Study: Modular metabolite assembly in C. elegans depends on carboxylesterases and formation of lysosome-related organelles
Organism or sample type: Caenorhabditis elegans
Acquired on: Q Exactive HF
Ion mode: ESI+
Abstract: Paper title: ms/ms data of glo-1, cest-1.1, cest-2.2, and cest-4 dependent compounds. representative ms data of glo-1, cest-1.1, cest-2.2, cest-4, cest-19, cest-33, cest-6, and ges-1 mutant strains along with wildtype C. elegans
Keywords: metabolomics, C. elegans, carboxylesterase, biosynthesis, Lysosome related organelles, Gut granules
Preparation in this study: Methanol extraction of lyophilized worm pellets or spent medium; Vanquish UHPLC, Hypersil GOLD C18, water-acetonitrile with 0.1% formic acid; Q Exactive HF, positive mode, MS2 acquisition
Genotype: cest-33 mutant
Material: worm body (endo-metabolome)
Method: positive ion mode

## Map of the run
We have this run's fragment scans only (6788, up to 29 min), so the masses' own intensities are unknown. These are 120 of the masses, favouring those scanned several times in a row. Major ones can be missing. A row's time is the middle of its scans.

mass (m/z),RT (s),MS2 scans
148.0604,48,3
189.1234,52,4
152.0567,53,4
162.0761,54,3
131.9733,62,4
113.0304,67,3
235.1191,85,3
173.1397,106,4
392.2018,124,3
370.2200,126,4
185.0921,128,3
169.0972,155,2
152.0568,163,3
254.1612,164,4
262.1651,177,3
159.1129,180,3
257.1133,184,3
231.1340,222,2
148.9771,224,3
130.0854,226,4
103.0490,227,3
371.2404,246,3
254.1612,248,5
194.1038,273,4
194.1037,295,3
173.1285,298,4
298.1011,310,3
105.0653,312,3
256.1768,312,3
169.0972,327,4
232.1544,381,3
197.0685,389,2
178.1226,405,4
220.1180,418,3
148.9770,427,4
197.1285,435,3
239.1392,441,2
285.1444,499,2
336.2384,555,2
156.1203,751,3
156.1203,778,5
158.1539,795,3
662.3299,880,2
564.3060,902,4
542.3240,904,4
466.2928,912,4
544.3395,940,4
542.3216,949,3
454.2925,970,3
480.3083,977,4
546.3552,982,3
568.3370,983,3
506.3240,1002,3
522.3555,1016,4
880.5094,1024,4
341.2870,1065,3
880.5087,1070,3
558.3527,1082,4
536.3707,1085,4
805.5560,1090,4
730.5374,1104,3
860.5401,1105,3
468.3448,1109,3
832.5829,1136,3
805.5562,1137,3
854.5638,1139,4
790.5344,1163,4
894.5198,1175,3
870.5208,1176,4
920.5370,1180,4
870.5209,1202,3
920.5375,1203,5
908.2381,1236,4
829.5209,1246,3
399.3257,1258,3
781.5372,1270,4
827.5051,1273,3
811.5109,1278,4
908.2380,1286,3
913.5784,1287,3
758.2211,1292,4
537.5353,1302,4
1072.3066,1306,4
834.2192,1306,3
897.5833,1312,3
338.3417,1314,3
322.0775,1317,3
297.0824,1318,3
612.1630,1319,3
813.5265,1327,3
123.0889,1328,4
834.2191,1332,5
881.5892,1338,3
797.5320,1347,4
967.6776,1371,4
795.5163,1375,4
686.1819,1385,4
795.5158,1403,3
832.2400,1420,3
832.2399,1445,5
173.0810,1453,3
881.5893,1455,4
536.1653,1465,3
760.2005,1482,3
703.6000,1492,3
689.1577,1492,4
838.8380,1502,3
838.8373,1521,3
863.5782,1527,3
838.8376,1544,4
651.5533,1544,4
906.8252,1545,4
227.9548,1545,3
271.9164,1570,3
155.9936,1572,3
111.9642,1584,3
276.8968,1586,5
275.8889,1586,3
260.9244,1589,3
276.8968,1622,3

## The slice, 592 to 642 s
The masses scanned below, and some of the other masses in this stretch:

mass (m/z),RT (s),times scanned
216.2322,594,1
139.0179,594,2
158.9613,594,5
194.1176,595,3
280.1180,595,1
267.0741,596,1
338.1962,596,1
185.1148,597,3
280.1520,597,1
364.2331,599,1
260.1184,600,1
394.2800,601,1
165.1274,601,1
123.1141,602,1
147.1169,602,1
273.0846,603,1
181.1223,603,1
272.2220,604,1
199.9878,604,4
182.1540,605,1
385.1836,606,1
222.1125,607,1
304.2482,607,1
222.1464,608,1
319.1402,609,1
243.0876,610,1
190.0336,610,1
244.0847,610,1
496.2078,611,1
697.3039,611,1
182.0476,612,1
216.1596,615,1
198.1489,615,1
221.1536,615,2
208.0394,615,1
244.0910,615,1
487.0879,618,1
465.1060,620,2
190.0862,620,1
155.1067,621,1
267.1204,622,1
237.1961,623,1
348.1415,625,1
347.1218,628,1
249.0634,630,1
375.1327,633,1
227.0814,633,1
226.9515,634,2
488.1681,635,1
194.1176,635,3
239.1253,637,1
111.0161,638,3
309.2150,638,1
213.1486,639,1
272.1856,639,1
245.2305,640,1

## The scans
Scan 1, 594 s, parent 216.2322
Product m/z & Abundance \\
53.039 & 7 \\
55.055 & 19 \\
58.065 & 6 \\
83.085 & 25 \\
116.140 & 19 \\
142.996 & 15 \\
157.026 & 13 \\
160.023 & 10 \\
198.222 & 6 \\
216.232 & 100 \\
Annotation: C13H30NO+; most likely C13H29NO as [M+H]+. No structure assigned.

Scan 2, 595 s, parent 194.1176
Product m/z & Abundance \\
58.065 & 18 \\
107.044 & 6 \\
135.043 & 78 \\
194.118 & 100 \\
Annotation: Tentatively (4-carboxyphenyl)methyl-trimethylazanium, C[N+](C)(C)Cc1ccc(C(=O)O)cc1 (C11H16NO2, [M]+). (p = 0.58).
Possible structures for C11H16NO2 [M]+ (probability): 0.58 (4-carboxyphenyl)methyl-trimethylazanium, C[N+](C)(C)Cc1ccc(C(=O)O)cc1 | 0.06 (3-carboxyphenyl)methyl-trimethylazanium, C[N+](C)(C)Cc1cccc(C(=O)O)c1 | 0.36 not listed
Fragment ions: 58.065 C3H8N+ | 135.043 C8H7O2+ | 194.118 precursor

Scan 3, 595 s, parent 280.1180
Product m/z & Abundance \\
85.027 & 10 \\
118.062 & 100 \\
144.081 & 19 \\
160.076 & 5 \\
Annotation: Tentatively iglu#1, OCC1OC(n2ccc3ccccc32)C(O)C(O)C1O (C14H17NO5, [M+H]+). (p = 0.53).
Possible structures for C14H17NO5 [M+H]+ (probability): 0.53 iglu#1, OCC1OC(n2ccc3ccccc32)C(O)C(O)C1O | 0.47 not listed
Fragment ions: 85.027 C4H5O2+ | 144.081 C10H10N+

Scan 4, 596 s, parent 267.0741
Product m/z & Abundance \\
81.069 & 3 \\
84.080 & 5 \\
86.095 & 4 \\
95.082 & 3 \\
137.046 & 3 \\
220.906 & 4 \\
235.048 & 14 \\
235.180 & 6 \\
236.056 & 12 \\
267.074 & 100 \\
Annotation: Low-mass fragments fit 81.069 C6H9+.

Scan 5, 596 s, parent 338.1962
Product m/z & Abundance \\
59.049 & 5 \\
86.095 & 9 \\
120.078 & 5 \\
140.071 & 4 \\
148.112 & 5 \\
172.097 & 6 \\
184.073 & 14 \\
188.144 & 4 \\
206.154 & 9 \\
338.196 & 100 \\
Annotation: Unknown.

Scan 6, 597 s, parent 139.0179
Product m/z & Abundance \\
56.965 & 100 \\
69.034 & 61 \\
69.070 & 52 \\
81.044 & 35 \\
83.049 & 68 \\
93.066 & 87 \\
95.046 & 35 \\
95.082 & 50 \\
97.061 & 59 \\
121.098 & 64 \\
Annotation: Not annotated.

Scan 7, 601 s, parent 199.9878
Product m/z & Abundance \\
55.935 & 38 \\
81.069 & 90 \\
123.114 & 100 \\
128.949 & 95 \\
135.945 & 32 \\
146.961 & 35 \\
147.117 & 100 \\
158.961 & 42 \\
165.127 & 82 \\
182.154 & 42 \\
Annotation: Likely iron adduct ion: FeC5H8N2O3+. (p = 0.97)

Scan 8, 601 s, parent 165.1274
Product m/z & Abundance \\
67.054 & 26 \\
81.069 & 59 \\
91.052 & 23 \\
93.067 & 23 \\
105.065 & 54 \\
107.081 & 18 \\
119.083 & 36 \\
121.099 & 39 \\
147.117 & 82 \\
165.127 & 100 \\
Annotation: Ion formula C11H17O+; adduct and structure open. Another ion of the same compound would help confirm this.

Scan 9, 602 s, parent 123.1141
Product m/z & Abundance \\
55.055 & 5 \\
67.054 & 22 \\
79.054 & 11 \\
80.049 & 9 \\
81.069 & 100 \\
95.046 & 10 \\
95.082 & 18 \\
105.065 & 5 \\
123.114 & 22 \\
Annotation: Mass differences fit C2H4 to 95.082.

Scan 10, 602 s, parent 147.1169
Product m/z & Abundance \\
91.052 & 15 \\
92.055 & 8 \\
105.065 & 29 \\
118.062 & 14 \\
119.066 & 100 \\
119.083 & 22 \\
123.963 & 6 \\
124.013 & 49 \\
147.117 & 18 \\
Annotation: Ion formula C11H15+; adduct and structure open. This scan alone may not settle the call. Much of the strong signal is not assigned to this ion.

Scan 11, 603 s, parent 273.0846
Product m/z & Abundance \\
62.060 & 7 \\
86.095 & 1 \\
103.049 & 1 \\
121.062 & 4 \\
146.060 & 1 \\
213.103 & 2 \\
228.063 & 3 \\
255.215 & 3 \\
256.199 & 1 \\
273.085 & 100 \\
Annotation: No confident match or formula.

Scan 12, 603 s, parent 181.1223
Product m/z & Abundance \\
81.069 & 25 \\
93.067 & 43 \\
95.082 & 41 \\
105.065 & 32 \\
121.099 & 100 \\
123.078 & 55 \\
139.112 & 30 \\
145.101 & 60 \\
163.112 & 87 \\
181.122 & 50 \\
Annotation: Ion formula C11H17O2+; adduct and structure open. This scan alone may not settle the call.

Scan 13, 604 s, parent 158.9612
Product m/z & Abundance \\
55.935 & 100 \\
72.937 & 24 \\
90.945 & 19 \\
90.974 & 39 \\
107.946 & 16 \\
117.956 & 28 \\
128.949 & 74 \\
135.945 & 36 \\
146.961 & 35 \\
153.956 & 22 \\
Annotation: Likely inorganic or metal-containing ion. (p = 0.80)

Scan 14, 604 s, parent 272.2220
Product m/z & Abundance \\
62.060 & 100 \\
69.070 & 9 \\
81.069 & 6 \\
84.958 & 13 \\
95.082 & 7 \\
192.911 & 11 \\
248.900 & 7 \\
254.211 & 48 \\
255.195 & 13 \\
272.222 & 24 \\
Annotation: Best ion formula, uncertain: C15H30NO3+. The call may need more than this one scan. (p = 0.81).
Possible structures for C15H29NO3 [M+H]+ (probability): 0.10 CC(=O)CCCCCCCCCCC(=O)NCCO (in silico) | 0.90 not listed
Fragment ions: 62.060 C2H8NO+ | 69.070 C5H9+ | 81.069 C6H9+ | 272.222 precursor

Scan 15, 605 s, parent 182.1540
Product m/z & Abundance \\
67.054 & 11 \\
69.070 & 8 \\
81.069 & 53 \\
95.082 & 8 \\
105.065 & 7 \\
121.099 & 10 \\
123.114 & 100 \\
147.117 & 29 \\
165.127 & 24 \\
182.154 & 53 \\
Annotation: Ion formula C11H20NO+; adduct and structure open. This scan alone may not settle the call.

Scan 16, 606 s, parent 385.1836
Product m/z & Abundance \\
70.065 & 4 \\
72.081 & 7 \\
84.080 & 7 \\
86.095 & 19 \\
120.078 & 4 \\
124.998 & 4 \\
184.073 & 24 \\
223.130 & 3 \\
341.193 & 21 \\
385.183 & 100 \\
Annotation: Mass differences fit C6H10O5 to 223.130.

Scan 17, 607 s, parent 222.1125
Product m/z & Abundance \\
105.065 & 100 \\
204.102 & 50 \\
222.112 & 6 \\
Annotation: Best ion formula, uncertain: C12H16NO3+. The call may need more than this one scan.

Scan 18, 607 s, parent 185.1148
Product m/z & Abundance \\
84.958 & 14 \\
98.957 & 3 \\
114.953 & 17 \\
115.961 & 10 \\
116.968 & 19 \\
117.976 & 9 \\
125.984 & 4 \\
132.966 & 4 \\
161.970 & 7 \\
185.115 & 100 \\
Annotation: Unknown.

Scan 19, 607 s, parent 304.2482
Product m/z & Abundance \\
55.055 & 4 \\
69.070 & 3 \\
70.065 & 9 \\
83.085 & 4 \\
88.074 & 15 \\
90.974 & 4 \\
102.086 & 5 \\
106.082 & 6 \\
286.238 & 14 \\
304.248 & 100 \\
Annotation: Low-mass fragments fit 83.085 C6H11+.

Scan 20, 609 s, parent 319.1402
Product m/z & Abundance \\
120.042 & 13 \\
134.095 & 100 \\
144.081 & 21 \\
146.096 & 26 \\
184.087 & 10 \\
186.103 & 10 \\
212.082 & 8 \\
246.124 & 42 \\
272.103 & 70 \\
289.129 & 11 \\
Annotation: Best ion formula, uncertain: C15H19N4O4+. The call may need more than this one scan. (p = 0.69).
Possible structures for C15H18N4O4 [M+H]+ (probability): 0.35 NCC(=O)NC(Cc1c[nH]c2ccccc12)C(=O)NCC(=O)O | 0.65 not listed
Fragment ions: 134.095 C9H12N+ | 144.081 C10H10N+ | 146.096 C10H12N+

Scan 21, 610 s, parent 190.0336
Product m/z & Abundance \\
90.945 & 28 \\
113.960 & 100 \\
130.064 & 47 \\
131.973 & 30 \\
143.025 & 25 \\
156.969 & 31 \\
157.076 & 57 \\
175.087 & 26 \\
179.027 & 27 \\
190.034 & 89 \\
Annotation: Not annotated.

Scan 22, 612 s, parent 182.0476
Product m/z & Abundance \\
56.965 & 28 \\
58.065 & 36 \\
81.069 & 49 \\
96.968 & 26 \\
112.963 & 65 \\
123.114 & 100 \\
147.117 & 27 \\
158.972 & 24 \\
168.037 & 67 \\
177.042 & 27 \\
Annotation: No confident match or formula.

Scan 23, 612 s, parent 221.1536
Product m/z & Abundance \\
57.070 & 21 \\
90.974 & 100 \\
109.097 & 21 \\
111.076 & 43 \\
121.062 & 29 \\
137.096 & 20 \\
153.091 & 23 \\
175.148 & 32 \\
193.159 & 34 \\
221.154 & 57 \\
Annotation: Best ion formula, uncertain: C14H21O2+. The call may need more than this one scan.

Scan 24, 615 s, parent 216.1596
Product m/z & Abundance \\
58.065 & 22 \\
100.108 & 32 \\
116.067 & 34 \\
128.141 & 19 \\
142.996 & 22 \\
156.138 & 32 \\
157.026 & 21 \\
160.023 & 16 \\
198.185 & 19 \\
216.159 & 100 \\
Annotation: C11H22NO3+; most likely C11H21NO3 as [M+H]+. No structure assigned.

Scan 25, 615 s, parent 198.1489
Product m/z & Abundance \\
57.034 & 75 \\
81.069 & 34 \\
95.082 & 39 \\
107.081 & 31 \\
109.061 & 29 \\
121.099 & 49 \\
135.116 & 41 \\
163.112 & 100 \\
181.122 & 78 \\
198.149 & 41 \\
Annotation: Ion formula C11H20NO2+; adduct and structure open. Another ion of the same compound would help confirm this.

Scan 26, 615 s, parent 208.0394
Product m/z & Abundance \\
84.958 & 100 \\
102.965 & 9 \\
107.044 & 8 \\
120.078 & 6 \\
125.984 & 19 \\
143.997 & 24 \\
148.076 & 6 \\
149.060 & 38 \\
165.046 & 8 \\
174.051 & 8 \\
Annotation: Likely inorganic or metal-containing ion. (p = 0.80)

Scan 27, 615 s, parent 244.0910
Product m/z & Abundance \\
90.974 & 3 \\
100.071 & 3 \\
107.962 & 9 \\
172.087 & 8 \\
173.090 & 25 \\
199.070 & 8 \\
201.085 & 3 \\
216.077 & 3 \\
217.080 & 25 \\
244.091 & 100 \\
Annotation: Best ion formula, uncertain: C12H11N4O2+. The selected precursor is its M+1 isotope peak.

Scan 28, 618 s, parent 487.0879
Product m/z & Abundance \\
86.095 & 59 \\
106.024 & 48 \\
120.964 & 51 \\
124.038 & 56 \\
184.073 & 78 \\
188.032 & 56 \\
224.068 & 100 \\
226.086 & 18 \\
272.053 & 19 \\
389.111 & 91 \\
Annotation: Tentatively O=C(OCC1OC(n2ccc3ccccc32)C(O)C(OP(=O)(O)O)C1O)c1cccnc1 (C20H21N2O9P, [M+Na]+). (p = 0.68). Class: Indoles and derivatives. Another ion of the same compound would help confirm this.
Fragment ions: 86.095 C5H12N+ | 124.038 C6H6NO2+ | 224.068 C14H10NO2+ | 272.053 C14H10NO5+

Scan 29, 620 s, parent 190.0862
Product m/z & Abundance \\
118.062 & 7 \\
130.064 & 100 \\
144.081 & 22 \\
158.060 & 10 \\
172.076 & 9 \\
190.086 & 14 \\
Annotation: Best ion formula, uncertain: C11H12NO2+. May be an in-source fragment. (p = 0.81).
Fragment ions: 130.064 C9H8N+ | 190.086 precursor

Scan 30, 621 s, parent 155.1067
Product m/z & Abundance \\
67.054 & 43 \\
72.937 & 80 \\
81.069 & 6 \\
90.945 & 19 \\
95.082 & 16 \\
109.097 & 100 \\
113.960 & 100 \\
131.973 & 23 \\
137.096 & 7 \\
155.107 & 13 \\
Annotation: C9H15O2+; most likely C9H14O2 as [M+H]+. No structure assigned. Much of the strong signal is not assigned to this ion.

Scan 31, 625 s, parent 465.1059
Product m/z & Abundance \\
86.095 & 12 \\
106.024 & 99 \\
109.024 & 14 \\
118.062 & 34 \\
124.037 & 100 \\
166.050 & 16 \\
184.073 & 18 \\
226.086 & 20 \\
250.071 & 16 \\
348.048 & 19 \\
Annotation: Appears at about the same time as scan 28, and the two masses fit one molecule, C20H21N2O9P, as [M+Na]+ there and [M+H]+ here. [M+H]+ of C20H21N2O9P; a weak lead is O=C(OCC1OC(n2ccc3ccccc32)C(O)C(OP(=O)(O)O)C1O)c1cccnc1 or something close to it. (p = 0.52).
Possible structures for C20H21N2O9P [M+H]+ (probability): 0.40 O=C(OCC1OC(n2ccc3ccccc32)C(O)C(OP(=O)(O)O)C1O)c1cccnc1 | 0.60 not listed
Fragment ions: 86.095 C5H12N+ | 124.037 C6H6NO2+ | 348.048 C19H10NO6+

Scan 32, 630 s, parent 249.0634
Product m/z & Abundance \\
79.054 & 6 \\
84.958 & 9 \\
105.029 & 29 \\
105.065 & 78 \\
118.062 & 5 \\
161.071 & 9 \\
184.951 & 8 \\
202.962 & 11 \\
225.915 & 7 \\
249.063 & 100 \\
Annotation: Low-mass fragments fit 105.065 C3H9N2O2+, 79.054 C6H7+.

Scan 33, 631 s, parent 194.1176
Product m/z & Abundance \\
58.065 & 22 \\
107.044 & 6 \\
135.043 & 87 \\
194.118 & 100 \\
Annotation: Tentatively (4-carboxyphenyl)methyl-trimethylazanium, C[N+](C)(C)Cc1ccc(C(=O)O)cc1 (C11H16NO2, [M]+). (p = 0.58).
Possible structures for C11H16NO2 [M]+ (probability): 0.58 (4-carboxyphenyl)methyl-trimethylazanium, C[N+](C)(C)Cc1ccc(C(=O)O)cc1 | 0.06 (3-carboxyphenyl)methyl-trimethylazanium, C[N+](C)(C)Cc1cccc(C(=O)O)c1 | 0.36 not listed
Fragment ions: 58.065 C3H8N+ | 135.043 C8H7O2+ | 194.118 precursor

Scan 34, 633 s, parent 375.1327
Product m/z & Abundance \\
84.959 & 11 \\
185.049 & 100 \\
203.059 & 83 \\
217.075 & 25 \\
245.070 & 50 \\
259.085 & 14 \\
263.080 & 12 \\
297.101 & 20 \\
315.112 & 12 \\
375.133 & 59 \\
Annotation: Likely metal adduct ion. (p = 0.57)

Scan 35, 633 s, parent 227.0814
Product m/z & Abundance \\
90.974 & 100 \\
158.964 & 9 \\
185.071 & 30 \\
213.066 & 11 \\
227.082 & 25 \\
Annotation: Best ion formula, uncertain: C13H11N2O2+. The call may need more than this one scan. Much of the strong signal is not assigned to this ion.

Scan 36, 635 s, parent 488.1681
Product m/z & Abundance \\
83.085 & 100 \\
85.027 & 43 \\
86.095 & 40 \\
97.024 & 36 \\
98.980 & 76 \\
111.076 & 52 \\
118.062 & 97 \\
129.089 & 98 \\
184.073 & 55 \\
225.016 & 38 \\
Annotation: Low-mass fragments fit 83.085 C6H11+.

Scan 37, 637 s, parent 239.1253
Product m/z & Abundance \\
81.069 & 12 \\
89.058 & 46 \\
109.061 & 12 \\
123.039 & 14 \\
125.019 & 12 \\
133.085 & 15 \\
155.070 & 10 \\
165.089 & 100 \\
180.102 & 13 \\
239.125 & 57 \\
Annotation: Low-mass fragments fit 133.085 C6H13O3+, 81.069 C6H9+.

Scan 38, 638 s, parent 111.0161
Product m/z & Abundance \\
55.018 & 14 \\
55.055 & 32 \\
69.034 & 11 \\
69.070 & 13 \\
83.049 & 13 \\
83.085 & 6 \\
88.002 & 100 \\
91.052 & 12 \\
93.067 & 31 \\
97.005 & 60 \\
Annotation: Unassigned.

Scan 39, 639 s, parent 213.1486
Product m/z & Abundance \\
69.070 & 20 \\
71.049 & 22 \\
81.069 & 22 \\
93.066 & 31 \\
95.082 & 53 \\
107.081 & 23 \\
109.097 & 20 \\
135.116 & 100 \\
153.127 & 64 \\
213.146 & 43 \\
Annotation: Ion formula C12H21O3+; adduct and structure open. Another ion of the same compound would help confirm this.

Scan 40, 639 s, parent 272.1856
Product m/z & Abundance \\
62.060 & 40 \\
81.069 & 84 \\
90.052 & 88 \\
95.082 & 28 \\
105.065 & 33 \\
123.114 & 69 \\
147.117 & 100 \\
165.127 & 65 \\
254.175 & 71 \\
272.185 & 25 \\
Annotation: Ion formula C14H26NO4+; adduct and structure open. This scan alone may not settle the call.

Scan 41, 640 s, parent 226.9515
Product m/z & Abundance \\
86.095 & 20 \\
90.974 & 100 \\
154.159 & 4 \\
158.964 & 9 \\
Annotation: Likely salt cluster ion. (p = 0.97)

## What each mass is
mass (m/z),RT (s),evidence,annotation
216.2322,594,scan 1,probably C13H29NO [M+H]+
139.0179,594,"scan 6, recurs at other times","unassigned (perhaps background, or a peak's tail)"
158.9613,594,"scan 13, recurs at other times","probably an inorganic or metal-containing ion (perhaps background, or a peak's tail)"
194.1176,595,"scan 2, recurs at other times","tentatively (4-carboxyphenyl)methyl-trimethylazanium, C11H16NO2 [M]+, usually a lab contaminant (perhaps background, or a peak's tail)"
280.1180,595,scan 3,"tentatively iglu#1, C14H17NO5 [M+H]+"
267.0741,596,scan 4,unassigned
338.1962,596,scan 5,unassigned
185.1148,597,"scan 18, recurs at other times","unassigned (perhaps background, or a peak's tail)"
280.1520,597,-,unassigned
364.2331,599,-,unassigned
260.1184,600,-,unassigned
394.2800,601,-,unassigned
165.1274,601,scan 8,probably C11H17O+
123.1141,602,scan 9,unassigned
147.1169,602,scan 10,probably C11H15+ (the spectrum may be mixed)
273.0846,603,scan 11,unassigned
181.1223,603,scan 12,probably C11H17O2+
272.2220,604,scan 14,tentatively C15H30NO3+
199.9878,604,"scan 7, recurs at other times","probably an iron adduct ion (perhaps background, or a peak's tail)"
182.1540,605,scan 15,probably C11H20NO+
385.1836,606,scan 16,unassigned
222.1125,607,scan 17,tentatively C12H16NO3+
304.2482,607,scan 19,unassigned
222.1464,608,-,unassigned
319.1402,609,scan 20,tentatively C15H19N4O4+
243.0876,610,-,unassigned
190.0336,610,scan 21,unassigned
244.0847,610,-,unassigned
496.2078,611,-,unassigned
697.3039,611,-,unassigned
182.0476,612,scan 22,unassigned
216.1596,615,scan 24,probably C11H21NO3 [M+H]+
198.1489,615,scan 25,probably C11H20NO2+
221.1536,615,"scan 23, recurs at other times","tentatively C14H21O2+ (perhaps background, or a peak's tail)"
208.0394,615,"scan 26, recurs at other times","probably an inorganic or metal-containing ion (perhaps background, or a peak's tail)"
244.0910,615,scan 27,perhaps an isotope peak of C12H11N4O2+
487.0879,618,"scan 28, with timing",probably [M+Na]+ of the molecule that gives 465.1060 (C20H21N2O9P)
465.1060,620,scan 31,"tentatively O=C(OCC1OC(n2ccc3ccccc32)C(O)C(OP(=O)(O)O)C1O)c1cccnc1 or an isomer, C20H21N2O9P [M+H]+"
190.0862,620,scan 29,tentatively C11H12NO2+
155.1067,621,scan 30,probably C9H14O2 [M+H]+ (the spectrum may be mixed)
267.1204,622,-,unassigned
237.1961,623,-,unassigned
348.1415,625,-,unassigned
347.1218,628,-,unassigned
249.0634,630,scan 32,unassigned
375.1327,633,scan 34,probably a metal adduct ion
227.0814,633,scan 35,tentatively C13H11N2O2+ (the spectrum may be mixed)
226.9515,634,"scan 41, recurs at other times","probably a salt cluster ion (perhaps background, or a peak's tail)"
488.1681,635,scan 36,unassigned
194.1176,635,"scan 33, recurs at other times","tentatively (4-carboxyphenyl)methyl-trimethylazanium, C11H16NO2 [M]+, usually a lab contaminant (perhaps background, or a peak's tail)"
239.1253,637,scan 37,unassigned
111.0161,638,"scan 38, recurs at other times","unassigned (perhaps background, or a peak's tail)"
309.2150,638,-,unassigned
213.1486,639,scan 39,probably C12H21O3+
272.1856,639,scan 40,probably C14H26NO4+
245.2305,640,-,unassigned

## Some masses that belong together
- At 620 s, 2 masses probably come from one molecule, tentatively O=C(OCC1OC(n2ccc3ccccc32)C(O)C(OP(=O)(O)O)C1O)c1cccnc1 or an isomer (C20H21N2O9P): 465.1060 [M+H]+ and 487.0879 [M+Na]+.